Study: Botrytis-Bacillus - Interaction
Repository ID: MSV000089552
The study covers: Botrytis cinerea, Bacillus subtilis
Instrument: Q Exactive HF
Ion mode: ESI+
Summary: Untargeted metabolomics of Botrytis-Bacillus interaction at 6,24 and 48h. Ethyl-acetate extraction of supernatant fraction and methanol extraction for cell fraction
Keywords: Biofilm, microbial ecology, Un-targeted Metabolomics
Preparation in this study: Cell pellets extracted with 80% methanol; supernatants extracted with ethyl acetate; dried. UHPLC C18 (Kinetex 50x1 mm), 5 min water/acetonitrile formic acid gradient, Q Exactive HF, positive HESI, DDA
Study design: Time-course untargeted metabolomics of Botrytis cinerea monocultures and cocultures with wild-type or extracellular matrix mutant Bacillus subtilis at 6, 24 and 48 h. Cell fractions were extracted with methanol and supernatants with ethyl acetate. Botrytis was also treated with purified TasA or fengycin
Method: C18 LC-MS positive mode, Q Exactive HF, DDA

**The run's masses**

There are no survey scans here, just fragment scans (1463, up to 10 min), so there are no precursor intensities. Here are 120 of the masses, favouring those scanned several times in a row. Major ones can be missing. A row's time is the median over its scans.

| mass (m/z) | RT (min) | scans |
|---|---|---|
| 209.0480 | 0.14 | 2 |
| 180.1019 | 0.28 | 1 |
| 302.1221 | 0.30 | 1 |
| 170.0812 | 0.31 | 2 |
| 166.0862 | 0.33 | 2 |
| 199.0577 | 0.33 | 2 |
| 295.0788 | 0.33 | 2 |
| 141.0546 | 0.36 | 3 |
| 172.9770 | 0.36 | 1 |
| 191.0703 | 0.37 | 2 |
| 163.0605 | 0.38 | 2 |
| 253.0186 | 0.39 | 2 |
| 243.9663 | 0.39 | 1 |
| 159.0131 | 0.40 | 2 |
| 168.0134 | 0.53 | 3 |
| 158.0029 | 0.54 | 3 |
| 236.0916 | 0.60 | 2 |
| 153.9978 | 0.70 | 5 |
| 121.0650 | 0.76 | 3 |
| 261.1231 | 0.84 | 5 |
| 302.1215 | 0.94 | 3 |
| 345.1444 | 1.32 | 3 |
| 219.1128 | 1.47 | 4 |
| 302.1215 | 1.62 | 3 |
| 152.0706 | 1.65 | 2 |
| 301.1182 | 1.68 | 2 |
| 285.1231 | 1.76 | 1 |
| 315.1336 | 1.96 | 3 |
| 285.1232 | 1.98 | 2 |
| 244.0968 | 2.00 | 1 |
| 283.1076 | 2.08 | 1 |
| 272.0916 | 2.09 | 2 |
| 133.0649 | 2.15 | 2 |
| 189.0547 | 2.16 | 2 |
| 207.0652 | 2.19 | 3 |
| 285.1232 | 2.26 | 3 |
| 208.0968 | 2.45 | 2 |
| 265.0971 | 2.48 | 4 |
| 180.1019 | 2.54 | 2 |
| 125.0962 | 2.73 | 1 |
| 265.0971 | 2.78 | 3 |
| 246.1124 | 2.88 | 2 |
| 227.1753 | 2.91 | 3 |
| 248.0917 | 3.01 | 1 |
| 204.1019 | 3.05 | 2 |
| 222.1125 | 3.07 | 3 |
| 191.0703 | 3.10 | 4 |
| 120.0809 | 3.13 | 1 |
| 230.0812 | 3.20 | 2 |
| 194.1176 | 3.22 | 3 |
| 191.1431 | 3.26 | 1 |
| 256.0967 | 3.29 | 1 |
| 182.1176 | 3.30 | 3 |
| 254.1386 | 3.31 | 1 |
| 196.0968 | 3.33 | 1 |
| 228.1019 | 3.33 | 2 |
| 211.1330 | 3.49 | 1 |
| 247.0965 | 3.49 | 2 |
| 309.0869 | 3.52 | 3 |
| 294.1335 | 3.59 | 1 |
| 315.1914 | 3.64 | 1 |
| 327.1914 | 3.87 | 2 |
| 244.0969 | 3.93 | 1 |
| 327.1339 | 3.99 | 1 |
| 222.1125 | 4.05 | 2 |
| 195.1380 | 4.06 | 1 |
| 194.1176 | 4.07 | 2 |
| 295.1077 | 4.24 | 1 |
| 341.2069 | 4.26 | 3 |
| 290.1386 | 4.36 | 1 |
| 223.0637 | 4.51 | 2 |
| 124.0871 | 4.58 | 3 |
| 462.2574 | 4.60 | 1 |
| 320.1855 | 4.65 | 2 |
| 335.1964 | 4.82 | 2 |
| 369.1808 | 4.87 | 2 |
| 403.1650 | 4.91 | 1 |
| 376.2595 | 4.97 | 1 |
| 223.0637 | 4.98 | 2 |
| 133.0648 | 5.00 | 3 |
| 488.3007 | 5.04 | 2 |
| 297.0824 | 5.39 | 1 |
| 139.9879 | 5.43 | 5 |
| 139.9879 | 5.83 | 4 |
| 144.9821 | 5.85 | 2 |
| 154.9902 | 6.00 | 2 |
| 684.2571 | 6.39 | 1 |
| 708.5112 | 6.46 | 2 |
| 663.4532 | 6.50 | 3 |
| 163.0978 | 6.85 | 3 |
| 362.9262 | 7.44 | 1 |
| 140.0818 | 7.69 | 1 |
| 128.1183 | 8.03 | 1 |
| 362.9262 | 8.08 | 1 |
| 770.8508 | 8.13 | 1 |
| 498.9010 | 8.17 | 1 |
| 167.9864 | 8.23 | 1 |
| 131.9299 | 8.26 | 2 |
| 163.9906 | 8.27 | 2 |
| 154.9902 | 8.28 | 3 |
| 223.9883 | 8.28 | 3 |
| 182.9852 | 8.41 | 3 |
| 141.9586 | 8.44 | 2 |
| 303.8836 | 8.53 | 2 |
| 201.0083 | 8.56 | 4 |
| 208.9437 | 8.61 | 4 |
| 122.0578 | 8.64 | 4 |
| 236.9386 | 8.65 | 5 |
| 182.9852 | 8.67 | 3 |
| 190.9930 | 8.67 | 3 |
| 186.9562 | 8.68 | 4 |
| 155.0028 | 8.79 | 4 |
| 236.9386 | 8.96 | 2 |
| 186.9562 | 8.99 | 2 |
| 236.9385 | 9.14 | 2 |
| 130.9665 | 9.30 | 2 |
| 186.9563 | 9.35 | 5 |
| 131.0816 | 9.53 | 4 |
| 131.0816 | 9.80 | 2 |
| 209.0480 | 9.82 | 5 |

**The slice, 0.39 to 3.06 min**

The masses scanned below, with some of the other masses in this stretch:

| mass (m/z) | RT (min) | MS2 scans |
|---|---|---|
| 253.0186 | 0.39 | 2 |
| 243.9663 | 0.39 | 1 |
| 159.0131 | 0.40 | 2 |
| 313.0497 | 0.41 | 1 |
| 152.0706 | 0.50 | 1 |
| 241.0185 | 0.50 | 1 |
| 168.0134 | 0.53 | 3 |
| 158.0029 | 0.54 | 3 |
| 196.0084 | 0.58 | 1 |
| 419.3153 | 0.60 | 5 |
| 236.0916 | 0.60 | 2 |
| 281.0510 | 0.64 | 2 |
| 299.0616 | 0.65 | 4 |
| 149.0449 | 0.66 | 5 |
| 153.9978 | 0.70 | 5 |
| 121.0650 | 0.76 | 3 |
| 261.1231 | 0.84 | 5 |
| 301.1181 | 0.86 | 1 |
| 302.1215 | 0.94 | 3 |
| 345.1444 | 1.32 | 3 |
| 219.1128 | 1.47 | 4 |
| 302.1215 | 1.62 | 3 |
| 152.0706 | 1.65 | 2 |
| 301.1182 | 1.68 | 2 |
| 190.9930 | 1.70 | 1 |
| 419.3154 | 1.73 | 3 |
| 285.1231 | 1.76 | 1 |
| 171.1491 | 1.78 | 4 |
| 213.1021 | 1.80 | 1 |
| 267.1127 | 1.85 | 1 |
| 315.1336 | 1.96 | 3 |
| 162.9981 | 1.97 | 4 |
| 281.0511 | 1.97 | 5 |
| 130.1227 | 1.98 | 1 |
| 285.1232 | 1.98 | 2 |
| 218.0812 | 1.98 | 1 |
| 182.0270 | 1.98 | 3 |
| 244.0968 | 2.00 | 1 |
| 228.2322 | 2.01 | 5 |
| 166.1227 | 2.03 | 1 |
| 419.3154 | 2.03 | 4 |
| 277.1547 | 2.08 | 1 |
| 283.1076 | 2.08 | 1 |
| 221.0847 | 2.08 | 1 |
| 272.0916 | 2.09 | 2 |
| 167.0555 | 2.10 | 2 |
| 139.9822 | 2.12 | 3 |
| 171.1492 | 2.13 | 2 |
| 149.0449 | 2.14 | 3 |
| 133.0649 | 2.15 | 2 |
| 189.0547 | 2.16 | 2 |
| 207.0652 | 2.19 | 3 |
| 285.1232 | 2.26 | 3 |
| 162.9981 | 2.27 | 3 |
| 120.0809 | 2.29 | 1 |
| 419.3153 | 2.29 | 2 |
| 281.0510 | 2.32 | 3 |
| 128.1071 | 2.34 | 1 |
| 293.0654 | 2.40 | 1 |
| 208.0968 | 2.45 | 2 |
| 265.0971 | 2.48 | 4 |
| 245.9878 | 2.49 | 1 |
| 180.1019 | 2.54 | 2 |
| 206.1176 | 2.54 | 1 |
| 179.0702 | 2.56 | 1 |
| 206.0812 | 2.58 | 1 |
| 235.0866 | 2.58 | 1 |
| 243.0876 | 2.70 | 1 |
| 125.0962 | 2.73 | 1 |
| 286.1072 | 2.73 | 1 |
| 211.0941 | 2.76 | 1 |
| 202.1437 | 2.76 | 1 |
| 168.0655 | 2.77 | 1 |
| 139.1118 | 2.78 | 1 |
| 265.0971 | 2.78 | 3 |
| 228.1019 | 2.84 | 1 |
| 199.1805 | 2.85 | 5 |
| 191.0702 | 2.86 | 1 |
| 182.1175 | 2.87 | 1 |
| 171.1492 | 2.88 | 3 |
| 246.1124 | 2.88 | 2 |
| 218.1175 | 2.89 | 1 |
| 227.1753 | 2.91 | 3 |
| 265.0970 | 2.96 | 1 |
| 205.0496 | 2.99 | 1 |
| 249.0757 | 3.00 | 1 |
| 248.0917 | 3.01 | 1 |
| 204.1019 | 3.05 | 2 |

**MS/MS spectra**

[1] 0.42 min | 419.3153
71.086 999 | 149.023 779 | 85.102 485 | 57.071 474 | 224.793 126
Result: Likely formula C26H42O4 ([M+H]+, ion C26H43O4+). Class: Benzene and substituted derivatives.
Peak assignments: 149.023 C8H5O3+; 85.102 C6H13+; 71.086 C5H11+; 57.071 C4H9+

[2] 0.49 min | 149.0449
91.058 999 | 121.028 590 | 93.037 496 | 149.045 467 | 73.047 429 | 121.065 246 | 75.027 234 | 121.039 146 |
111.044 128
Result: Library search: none. No formula scored well. By mass alone: 111.044 C6H7O2+.

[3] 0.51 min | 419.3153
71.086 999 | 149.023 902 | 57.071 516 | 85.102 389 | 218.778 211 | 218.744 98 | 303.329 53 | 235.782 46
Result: Likely formula C26H42O4 ([M+H]+, ion C26H43O4+). Class: Benzene and substituted derivatives.
Peak assignments: 149.023 C8H5O3+; 85.102 C6H13+; 71.086 C5H11+; 57.071 C4H9+

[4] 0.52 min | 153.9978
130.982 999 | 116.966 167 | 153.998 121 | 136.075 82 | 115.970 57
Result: Likely inorganic or metal-containing ion.

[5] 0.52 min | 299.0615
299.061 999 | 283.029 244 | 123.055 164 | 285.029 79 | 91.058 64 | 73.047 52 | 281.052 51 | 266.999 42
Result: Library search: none. No formula scored well. Precursor loses H2O to 281.052.

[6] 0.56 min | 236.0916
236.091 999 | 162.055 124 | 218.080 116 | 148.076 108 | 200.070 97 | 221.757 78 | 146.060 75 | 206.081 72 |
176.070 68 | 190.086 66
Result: The ion is C12H14NO4+. This scan alone may not settle the call.

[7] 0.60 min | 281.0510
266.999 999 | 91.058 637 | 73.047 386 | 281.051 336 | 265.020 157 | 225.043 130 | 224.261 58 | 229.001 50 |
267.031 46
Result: Likely siloxane background ion.

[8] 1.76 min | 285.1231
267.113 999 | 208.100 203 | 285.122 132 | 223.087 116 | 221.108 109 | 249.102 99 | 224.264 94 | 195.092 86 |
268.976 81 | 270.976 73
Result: [M+H]+ of C16H16N2O3; a weak lead is Fusarindole D, O=C(CCC(O)CO)c1nccc2c1[nH]c1ccccc12 or something close to it.
Peak assignments: 285.122 precursor; 267.113 C16H15N2O2+ (H2O lost); 249.102 C16H13N2O+ (2 H2O lost); 223.087 C14H11N2O+ (C2H6O2 lost); 221.108 C15H13N2+ (CH2O2 + H2O lost); 208.100 C14H12N2+•; 195.092 C13H11N2+ (C3H6O3 lost)
Chance of each structure for C16H16N2O3 [M+H]+: Fusarindole D, O=C(CCC(O)CO)c1nccc2c1[nH]c1ccccc12 0.31; Fusarindole E, O=C(c1nccc2c1[nH]c1ccccc12)C(O)CCCO 0.08; CC(O)C(O)CC(=O)c1nccc2c1[nH]c1ccccc12 (in silico) 0.03; not listed 0.58

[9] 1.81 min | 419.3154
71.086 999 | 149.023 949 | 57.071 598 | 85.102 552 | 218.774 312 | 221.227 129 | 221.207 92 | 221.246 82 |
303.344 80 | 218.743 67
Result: Likely formula C26H42O4 ([M+H]+, ion C26H43O4+). Class: Benzene and substituted derivatives.
Peak assignments: 221.227 C16H29+; 149.023 C8H5O3+; 85.102 C6H13+; 71.086 C5H11+; 57.071 C4H9+

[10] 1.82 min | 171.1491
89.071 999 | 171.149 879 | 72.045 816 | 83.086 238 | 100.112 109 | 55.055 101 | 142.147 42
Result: Likely formula C9H18N2O ([M+H]+, ion C9H19N2O+).
Peak assignments: 171.149 precursor; 100.112 C6H14N+ (C3H5NO lost); 89.071 C3H9N2O+ (C6H10 lost); 83.086 C6H11+ (C3H8N2O lost); 72.045 C3H6NO+ (C6H13N lost); 55.055 C4H7+
Chance of each structure for C9H18N2O [M+H]+: 3-Cyclohexyl-1,1-dimethylurea, CN(C)C(=O)NC1CCCCC1 0.28; not listed 0.72

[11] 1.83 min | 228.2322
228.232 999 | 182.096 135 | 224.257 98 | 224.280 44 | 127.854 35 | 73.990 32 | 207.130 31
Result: The ion is C14H30NO+. This scan alone may not settle the call.

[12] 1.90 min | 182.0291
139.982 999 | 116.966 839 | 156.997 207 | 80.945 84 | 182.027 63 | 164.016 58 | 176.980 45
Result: Likely inorganic or metal-containing ion.

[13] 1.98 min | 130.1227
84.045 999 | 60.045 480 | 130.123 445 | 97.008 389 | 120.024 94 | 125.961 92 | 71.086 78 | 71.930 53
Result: Likely formula C7H15NO ([M+H]+, ion C7H16NO+). Some main peaks are unassigned, so the spectrum may be mixed.

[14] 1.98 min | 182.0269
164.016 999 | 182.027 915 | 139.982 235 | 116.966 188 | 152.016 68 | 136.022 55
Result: Likely formula C8H7NO2S ([M+H]+, ion C8H8NO2S+).
Peak assignments: 182.027 precursor; 164.016 C8H6NOS+ (H2O lost); 152.016 C7H6NOS+ (CH2O lost); 136.022 C7H6NS+ (CH2O2 lost)
Chance of each structure for C8H7NO2S [M+H]+: OCc1ccc(-c2nccs2)o1 (in silico) 0.21; not listed 0.79

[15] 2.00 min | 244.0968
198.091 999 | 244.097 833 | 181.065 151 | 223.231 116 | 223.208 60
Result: Likely formula C14H13NO3 ([M+H]+, ion C14H14NO3+).
Peak assignments: 244.097 precursor; 198.091 C13H12NO+ (CH2O2 lost); 181.065 C13H9O+ (CH5NO2 lost)

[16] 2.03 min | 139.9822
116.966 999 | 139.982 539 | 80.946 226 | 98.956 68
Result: Likely inorganic or metal-containing ion.

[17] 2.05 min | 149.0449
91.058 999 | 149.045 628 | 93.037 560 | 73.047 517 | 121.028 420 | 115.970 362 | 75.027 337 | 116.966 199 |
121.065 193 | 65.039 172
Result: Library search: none. No formula scored well.

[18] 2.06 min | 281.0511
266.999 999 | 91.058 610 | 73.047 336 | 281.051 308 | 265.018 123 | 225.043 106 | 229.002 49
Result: Likely siloxane background ion.

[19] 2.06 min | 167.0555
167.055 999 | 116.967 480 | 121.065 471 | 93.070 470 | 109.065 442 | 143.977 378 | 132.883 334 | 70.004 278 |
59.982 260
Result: Likely inorganic or metal-containing ion. This scan alone may not settle the call.

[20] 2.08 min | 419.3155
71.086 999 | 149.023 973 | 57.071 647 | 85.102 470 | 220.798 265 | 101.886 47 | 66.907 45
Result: Likely formula C26H42O4 ([M+H]+, ion C26H43O4+).
Peak assignments: 149.023 C8H5O3+; 85.102 C6H13+; 71.086 C5H11+; 57.071 C4H9+

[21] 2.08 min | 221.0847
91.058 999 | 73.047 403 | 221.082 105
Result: Likely metal adduct ion. This scan alone may not settle the call.

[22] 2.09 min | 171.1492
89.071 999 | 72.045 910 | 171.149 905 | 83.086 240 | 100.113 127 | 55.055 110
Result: Likely formula C9H18N2O ([M+H]+, ion C9H19N2O+).
Peak assignments: 171.149 precursor; 100.113 C6H14N+ (C3H5NO lost); 89.071 C3H9N2O+ (C6H10 lost); 83.086 C6H11+ (C3H8N2O lost); 72.045 C3H6NO+ (C6H13N lost); 55.055 C4H7+
Chance of each structure for C9H18N2O [M+H]+: 3-Cyclohexyl-1,1-dimethylurea, CN(C)C(=O)NC1CCCCC1 0.28; not listed 0.72

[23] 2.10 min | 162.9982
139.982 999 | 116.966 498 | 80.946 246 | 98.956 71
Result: Likely inorganic or metal-containing ion.

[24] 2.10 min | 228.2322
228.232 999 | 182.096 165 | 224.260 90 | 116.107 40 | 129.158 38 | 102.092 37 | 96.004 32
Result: Tentative composition C14H30NO+. This scan alone may not settle the call.

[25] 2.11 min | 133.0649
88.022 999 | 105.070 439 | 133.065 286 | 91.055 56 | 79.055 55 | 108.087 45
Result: The ion is C9H9O+. Some main peaks are unassigned, so the spectrum may be mixed.

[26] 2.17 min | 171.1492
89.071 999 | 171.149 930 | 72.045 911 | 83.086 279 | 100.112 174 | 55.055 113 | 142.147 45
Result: Likely formula C9H18N2O ([M+H]+, ion C9H19N2O+).
Peak assignments: 171.149 precursor; 100.112 C6H14N+ (C3H5NO lost); 89.071 C3H9N2O+ (C6H10 lost); 83.086 C6H11+ (C3H8N2O lost); 72.045 C3H6NO+ (C6H13N lost); 55.055 C4H7+
Chance of each structure for C9H18N2O [M+H]+: 3-Cyclohexyl-1,1-dimethylurea, CN(C)C(=O)NC1CCCCC1 0.28; not listed 0.72

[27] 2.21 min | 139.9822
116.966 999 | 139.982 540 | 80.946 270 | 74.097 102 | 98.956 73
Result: Likely inorganic or metal-containing ion.

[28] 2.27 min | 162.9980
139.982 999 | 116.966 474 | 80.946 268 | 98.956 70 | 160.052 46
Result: Likely inorganic or metal-containing ion.

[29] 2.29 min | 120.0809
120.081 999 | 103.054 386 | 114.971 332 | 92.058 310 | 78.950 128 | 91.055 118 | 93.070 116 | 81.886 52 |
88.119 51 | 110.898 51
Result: The ion is C8H10N+. This scan alone may not settle the call.

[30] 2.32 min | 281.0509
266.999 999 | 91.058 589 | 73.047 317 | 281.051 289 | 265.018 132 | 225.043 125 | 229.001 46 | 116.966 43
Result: Likely siloxane background ion.

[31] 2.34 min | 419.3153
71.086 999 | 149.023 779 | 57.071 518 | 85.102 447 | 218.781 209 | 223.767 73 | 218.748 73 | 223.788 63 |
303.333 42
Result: Likely formula C26H42O4 ([M+H]+, ion C26H43O4+). Class: Benzene and substituted derivatives.
Peak assignments: 149.023 C8H5O3+; 85.102 C6H13+; 71.086 C5H11+; 57.071 C4H9+

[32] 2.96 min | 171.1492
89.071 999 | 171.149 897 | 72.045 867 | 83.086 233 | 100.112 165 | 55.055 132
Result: Likely formula C9H18N2O ([M+H]+, ion C9H19N2O+).
Peak assignments: 171.149 precursor; 100.112 C6H14N+ (C3H5NO lost); 89.071 C3H9N2O+ (C6H10 lost); 83.086 C6H11+ (C3H8N2O lost); 72.045 C3H6NO+ (C6H13N lost); 55.055 C4H7+
Chance of each structure for C9H18N2O [M+H]+: 3-Cyclohexyl-1,1-dimethylurea, CN(C)C(=O)NC1CCCCC1 0.28; not listed 0.72

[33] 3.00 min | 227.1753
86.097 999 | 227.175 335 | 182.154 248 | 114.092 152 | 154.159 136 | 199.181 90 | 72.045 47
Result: The ion is C12H23N2O2+.
Peak assignments: 227.175 precursor; 199.181 C11H23N2O+ (CO lost); 182.154 C11H20NO+ (CH3NO lost); 154.159 C10H20N+ (C2H3NO2 lost); 114.092 C6H12NO+; 86.097 C5H12N+; 72.045 C3H6NO+

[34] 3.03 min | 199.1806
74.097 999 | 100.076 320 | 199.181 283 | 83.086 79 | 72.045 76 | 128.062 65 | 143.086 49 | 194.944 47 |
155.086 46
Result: The ion is C11H23N2O+. Class: Organic carbonic acids and derivatives. May be an in-source fragment.
Peak assignments: 199.181 precursor; 100.076 C5H10NO+ (C6H13N lost); 83.086 C6H11+; 74.097 C4H12N+; 72.045 C3H6NO+

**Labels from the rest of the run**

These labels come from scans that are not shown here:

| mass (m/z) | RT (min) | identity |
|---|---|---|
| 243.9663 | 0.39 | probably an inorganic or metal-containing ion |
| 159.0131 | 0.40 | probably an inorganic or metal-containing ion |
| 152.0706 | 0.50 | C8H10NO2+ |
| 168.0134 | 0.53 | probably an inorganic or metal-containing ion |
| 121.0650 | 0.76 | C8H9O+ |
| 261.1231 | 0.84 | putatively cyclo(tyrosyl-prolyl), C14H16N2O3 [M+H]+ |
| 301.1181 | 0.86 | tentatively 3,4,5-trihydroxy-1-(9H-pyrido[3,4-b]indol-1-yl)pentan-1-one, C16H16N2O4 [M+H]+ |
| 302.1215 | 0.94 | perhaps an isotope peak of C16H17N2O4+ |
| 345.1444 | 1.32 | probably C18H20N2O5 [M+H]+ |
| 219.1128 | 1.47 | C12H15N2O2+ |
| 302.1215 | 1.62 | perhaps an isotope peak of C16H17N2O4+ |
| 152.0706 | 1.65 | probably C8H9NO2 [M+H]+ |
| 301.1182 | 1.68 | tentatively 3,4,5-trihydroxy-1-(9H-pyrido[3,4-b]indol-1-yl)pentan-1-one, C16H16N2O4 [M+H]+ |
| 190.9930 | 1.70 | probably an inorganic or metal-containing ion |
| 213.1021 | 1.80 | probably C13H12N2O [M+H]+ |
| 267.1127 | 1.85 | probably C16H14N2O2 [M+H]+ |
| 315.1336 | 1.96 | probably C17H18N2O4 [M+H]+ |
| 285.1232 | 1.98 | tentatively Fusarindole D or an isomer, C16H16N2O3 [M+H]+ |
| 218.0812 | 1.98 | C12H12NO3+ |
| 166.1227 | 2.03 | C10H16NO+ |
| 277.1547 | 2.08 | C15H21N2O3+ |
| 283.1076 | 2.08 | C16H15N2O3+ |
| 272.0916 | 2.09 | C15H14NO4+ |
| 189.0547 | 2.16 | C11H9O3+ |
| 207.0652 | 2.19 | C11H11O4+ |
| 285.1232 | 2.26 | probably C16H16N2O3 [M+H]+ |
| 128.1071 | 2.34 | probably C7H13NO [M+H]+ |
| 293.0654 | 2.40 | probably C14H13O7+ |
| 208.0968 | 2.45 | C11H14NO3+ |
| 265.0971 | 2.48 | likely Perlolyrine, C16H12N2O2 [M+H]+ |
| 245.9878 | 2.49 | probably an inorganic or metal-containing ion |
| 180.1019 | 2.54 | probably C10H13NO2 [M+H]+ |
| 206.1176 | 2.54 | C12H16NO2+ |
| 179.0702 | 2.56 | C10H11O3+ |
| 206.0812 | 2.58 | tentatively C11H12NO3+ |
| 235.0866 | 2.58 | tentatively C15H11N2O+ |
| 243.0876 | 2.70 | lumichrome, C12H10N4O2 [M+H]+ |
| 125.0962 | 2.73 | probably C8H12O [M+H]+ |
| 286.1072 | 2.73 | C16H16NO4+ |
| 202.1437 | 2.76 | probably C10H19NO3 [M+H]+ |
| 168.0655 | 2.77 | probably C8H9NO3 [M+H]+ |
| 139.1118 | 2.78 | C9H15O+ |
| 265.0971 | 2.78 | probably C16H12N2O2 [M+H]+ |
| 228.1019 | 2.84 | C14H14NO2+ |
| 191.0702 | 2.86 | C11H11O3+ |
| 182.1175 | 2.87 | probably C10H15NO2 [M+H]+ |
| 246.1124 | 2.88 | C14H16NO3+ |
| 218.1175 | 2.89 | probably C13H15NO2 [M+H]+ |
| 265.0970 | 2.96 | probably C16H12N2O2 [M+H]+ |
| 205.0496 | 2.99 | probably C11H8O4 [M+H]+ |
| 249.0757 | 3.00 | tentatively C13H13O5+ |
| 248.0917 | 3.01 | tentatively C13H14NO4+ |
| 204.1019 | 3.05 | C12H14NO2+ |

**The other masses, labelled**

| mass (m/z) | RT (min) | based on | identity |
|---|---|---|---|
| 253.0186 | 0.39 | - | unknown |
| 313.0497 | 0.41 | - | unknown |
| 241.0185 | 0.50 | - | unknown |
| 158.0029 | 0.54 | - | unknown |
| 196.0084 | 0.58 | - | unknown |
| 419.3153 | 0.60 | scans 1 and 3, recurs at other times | probably C26H42O4 [M+H]+ (perhaps background, or a peak's tail) |
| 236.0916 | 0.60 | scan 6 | probably C12H14NO4+ |
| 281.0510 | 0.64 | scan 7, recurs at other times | probably a siloxane background ion (perhaps background, or a peak's tail) |
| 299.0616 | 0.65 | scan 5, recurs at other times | unknown (perhaps background, or a peak's tail) |
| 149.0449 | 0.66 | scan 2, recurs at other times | unknown (perhaps background, or a peak's tail) |
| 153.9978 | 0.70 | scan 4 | probably an inorganic or metal-containing ion |
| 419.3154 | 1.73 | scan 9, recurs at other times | probably C26H42O4 [M+H]+ (perhaps background, or a peak's tail) |
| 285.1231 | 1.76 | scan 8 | tentatively Fusarindole D or an isomer, C16H16N2O3 [M+H]+ |
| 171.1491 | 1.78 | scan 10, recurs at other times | probably C9H18N2O [M+H]+ (perhaps background, or a peak's tail) |
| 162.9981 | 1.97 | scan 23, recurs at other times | probably an inorganic or metal-containing ion (perhaps background, or a peak's tail) |
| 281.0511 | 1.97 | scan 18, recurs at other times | probably a siloxane background ion (perhaps background, or a peak's tail) |
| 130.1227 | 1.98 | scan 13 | probably C7H15NO [M+H]+ (the spectrum may be mixed) |
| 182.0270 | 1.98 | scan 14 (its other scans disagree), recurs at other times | probably C8H7NO2S [M+H]+ (perhaps background, or a peak's tail) |
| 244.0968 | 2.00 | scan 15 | probably C14H13NO3 [M+H]+ |
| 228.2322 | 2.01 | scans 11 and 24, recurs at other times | probably C14H30NO+ (perhaps background, or a peak's tail) |
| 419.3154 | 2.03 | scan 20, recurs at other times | probably C26H42O4 [M+H]+ (perhaps background, or a peak's tail) |
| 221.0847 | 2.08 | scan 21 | probably a metal adduct ion |
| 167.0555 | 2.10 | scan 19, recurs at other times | probably an inorganic or metal-containing ion (perhaps background, or a peak's tail) |
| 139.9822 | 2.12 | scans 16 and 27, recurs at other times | probably an inorganic or metal-containing ion (perhaps background, or a peak's tail) |
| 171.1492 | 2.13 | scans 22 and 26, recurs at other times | probably C9H18N2O [M+H]+ (perhaps background, or a peak's tail) |
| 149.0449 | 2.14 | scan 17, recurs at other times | unknown (perhaps background, or a peak's tail) |
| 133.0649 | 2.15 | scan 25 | probably C9H9O+ (the spectrum may be mixed) |
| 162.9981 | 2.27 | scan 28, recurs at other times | probably an inorganic or metal-containing ion (perhaps background, or a peak's tail) |
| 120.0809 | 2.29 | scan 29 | probably C8H10N+ |
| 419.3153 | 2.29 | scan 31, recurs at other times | probably C26H42O4 [M+H]+ (perhaps background, or a peak's tail) |
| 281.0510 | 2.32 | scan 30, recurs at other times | probably a siloxane background ion (perhaps background, or a peak's tail) |
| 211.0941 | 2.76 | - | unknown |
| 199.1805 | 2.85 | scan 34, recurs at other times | C11H23N2O+ (perhaps background, or a peak's tail) |
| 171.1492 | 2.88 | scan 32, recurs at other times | probably C9H18N2O [M+H]+ (perhaps background, or a peak's tail) |
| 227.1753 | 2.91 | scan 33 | C12H23N2O2+ |